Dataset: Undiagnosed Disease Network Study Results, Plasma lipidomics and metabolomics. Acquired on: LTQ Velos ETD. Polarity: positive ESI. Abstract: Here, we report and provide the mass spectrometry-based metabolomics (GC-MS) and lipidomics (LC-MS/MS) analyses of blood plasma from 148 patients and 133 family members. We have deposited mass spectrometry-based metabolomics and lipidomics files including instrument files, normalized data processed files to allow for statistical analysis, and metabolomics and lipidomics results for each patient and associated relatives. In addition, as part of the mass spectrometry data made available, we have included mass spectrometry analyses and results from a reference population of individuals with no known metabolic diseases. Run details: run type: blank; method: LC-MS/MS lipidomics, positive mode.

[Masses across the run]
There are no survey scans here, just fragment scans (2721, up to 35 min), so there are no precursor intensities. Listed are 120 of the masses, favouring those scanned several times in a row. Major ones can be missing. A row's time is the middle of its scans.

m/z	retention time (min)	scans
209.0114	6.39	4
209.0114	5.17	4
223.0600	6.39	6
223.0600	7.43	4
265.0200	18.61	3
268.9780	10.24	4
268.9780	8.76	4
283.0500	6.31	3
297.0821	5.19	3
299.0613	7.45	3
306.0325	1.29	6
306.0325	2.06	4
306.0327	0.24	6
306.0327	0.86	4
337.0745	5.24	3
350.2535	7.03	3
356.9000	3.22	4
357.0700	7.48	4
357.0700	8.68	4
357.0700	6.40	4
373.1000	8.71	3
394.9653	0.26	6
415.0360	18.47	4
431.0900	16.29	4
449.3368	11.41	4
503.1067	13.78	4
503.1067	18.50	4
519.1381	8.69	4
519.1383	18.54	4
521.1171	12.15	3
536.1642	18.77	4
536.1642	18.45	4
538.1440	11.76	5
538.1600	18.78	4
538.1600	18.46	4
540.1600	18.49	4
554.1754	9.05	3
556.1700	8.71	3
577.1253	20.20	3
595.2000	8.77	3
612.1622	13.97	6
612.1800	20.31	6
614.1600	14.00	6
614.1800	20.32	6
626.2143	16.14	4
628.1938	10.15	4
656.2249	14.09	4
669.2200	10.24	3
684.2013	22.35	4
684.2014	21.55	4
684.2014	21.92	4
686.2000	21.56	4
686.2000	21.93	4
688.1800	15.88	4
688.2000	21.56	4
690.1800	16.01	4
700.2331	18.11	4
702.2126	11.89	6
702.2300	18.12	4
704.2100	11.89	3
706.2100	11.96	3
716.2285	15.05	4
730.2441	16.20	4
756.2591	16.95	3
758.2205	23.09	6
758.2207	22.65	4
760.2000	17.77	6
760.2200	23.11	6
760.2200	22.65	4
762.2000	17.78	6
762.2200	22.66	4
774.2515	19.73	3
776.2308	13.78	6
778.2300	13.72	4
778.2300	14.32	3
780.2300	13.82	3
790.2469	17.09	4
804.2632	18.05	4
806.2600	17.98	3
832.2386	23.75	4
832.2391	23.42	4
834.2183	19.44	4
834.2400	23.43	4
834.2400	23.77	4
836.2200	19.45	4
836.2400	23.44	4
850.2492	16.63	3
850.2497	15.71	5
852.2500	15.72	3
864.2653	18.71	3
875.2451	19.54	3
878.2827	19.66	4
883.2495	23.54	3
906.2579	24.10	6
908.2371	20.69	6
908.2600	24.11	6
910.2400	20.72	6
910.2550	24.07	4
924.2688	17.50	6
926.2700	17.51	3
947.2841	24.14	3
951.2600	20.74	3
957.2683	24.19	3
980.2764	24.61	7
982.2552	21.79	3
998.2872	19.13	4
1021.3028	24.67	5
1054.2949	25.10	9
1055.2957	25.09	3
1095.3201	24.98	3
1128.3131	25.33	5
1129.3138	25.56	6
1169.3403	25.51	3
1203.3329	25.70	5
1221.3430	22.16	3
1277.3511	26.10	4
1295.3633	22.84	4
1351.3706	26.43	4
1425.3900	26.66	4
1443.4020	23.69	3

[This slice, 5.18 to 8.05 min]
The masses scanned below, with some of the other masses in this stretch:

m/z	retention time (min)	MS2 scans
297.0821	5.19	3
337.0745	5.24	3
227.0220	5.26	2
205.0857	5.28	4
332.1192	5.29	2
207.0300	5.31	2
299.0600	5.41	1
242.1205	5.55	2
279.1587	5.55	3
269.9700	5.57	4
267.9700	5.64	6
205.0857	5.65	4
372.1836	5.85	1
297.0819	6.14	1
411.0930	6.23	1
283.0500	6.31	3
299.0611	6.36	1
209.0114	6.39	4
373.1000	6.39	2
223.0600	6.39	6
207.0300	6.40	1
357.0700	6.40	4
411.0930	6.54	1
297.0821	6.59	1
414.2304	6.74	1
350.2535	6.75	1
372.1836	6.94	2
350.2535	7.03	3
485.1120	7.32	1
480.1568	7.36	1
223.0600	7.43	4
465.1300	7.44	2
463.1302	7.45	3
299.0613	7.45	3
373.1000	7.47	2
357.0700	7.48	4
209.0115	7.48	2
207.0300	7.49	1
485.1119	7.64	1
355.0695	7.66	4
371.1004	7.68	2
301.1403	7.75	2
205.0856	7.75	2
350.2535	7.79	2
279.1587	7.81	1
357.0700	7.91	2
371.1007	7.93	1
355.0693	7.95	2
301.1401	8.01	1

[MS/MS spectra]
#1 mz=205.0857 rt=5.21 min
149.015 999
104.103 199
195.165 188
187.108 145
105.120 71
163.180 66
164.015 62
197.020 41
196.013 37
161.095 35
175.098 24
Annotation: Tentative composition C12H13O3+. A better scan would help confirm this. Some main peaks are unassigned, so the spectrum may be mixed.

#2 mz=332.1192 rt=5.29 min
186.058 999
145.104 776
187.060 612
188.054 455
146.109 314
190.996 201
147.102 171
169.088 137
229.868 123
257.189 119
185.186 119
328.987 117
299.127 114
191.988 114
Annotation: Low-mass fragments fit 147.102 C7H15O3+.

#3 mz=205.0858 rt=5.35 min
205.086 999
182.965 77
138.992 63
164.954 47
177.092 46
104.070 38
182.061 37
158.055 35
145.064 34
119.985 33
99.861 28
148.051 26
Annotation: Tentative composition C12H13O3+. A better scan would help confirm this.

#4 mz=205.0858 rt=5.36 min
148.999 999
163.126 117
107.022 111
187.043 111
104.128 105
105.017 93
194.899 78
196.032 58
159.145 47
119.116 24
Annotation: Tentative composition C12H13O3+. A better scan would help confirm this. Some main peaks are unassigned, so the spectrum may be mixed.

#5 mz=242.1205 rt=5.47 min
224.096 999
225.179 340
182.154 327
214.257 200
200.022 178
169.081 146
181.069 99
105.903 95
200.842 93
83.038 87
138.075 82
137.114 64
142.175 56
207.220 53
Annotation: Tentative composition C12H20NO2S+. A better scan would help confirm this. Some main peaks are unassigned, so the spectrum may be mixed.

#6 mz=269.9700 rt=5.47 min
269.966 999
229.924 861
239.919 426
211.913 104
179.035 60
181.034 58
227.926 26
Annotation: Likely inorganic or metal-containing ion. Confidence 0.80.

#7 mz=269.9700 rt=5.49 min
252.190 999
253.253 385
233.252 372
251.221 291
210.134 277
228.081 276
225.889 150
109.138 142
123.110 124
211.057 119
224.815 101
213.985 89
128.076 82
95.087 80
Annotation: Likely inorganic or metal-containing ion. A better scan would help confirm this. Confidence 0.78.

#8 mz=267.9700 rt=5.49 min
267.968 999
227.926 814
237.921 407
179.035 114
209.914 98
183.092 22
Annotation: Likely inorganic or metal-containing ion. Confidence 0.80.

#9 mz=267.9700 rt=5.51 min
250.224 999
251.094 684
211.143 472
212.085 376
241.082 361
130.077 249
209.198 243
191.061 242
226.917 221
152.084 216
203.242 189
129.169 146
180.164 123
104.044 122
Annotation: Likely inorganic or metal-containing ion. A better scan would help confirm this. Confidence 0.78.

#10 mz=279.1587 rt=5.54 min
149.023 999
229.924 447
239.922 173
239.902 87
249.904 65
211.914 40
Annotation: Likely Dibutyl phthalate, CCCCOC(=O)c1ccccc1C(=O)OCCCC or a close isomer (C16H22O4, [M+H]+). Confidence 0.71.
Annotated peaks: 149.023 C8H5O3+

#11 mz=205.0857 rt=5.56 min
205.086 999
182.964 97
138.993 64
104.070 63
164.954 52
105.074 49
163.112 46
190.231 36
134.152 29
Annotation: Tentative composition C12H13O3+. A better scan would help confirm this.

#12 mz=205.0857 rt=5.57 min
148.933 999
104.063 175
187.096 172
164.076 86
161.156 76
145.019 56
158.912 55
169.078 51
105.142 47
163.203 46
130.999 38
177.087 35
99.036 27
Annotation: Tentative composition C12H13O3+. A better scan would help confirm this. Some main peaks are unassigned, so the spectrum may be mixed.

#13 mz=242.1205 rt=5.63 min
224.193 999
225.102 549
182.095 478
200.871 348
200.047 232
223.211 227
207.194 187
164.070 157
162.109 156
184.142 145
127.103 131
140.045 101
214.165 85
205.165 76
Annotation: Tentative composition C12H20NO2S+. A better scan would help confirm this. Some main peaks are unassigned, so the spectrum may be mixed.

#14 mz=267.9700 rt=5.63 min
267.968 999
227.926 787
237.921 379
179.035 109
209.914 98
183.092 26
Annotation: Likely inorganic or metal-containing ion. Confidence 0.80.

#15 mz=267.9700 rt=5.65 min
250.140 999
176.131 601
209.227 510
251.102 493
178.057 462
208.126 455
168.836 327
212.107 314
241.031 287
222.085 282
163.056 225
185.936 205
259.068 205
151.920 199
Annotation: Likely inorganic or metal-containing ion. A better scan would help confirm this. Confidence 0.78.

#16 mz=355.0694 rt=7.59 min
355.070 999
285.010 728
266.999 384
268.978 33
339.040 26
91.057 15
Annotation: Likely siloxane background ion. Confidence 0.95.

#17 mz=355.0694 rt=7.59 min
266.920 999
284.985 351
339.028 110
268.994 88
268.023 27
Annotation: Likely siloxane background ion. A better scan would help confirm this. Confidence 0.93.

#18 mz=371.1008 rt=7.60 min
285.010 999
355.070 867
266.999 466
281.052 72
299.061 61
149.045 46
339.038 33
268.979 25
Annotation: Likely siloxane background ion. A better scan would help confirm this. Confidence 0.93.

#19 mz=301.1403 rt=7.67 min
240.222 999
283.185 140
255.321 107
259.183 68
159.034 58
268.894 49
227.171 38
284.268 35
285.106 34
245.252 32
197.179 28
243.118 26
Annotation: Ion formula C16H22NaO4+; adduct and structure open. Another ion of the same compound would help confirm this. Some main peaks are unassigned, so the spectrum may be mixed.

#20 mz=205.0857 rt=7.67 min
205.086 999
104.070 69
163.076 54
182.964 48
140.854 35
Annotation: Tentative composition C12H13O3+. A better scan would help confirm this.

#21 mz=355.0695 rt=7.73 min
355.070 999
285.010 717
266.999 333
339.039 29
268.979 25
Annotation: Likely siloxane background ion. Confidence 0.95.

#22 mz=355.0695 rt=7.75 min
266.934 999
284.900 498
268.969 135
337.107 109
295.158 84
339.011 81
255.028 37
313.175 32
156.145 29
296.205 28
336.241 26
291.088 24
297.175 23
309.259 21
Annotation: Likely siloxane background ion. A better scan would help confirm this. Confidence 0.93.

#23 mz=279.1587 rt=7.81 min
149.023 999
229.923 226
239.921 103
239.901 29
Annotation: Likely formula C16H22O4 ([M+H]+, ion C16H23O4+). A better scan would help confirm this. Confidence 0.91.
Annotated peaks: 149.023 C8H5O3+

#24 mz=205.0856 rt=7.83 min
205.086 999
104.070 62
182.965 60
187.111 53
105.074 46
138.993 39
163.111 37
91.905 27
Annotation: Tentative composition C12H13O3+. A better scan would help confirm this.

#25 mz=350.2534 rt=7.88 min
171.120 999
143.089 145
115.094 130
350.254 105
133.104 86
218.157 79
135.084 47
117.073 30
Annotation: Tentative formulas, best first: C18H40NOS2+, score 0.09.

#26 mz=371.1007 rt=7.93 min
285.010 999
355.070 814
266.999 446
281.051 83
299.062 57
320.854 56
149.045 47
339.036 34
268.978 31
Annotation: Likely siloxane background ion. A better scan would help confirm this. Confidence 0.93.

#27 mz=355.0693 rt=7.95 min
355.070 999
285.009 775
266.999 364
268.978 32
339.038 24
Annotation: Likely siloxane background ion. Confidence 0.95.

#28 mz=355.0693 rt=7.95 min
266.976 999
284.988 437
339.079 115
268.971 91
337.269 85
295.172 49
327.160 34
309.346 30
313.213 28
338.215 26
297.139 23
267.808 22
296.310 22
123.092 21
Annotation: Likely siloxane background ion. A better scan would help confirm this. Confidence 0.93.

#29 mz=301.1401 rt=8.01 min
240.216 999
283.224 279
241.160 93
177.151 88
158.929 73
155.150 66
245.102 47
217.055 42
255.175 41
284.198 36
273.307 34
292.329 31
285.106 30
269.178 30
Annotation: Ion formula C16H22NaO4+; adduct and structure open. Another ion of the same compound would help confirm this. Some main peaks are unassigned, so the spectrum may be mixed.

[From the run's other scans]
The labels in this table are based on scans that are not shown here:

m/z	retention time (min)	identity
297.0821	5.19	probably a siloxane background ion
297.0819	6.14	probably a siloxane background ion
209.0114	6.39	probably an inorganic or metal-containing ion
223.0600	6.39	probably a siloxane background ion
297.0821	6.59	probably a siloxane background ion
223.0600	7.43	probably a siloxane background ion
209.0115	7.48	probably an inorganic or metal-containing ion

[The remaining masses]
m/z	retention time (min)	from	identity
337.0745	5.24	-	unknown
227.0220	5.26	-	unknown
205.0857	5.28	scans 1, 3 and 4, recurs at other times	tentatively C12H13O3+ (the spectrum may be mixed) (perhaps background, or a peak's tail)
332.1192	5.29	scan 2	unknown
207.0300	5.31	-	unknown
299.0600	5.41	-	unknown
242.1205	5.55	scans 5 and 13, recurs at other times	tentatively C12H20NO2S+ (the spectrum may be mixed) (perhaps background, or a peak's tail)
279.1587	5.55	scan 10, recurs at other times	likely Dibutyl phthalate or an isomer, C16H22O4 [M+H]+, usually a lab contaminant (perhaps background, or a peak's tail)
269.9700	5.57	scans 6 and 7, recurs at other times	probably an inorganic or metal-containing ion (perhaps background, or a peak's tail)
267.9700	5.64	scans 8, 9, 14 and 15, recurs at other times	probably an inorganic or metal-containing ion (perhaps background, or a peak's tail)
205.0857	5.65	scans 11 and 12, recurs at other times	tentatively C12H13O3+ (perhaps background, or a peak's tail)
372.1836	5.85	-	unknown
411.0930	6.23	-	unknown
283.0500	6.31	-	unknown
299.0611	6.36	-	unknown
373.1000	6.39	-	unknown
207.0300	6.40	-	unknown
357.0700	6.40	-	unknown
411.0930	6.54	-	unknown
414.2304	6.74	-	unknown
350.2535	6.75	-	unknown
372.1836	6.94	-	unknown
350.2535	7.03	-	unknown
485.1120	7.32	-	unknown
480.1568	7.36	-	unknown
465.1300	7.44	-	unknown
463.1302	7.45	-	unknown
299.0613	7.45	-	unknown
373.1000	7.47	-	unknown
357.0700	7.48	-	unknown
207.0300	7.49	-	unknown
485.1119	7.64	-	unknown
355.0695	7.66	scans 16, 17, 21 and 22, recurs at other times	probably a siloxane background ion (perhaps background, or a peak's tail)
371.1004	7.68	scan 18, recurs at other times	probably a siloxane background ion (perhaps background, or a peak's tail)
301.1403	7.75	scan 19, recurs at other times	probably C16H22NaO4+ (the spectrum may be mixed) (perhaps background, or a peak's tail)
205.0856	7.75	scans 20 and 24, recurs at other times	tentatively C12H13O3+ (perhaps background, or a peak's tail)
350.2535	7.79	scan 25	unknown
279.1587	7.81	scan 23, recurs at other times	probably C16H22O4 [M+H]+ (perhaps background, or a peak's tail)
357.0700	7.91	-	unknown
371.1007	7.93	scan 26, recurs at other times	probably a siloxane background ion (perhaps background, or a peak's tail)
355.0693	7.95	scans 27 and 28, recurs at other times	probably a siloxane background ion (perhaps background, or a peak's tail)
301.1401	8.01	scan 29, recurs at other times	probably C16H22NaO4+ (the spectrum may be mixed) (perhaps background, or a peak's tail)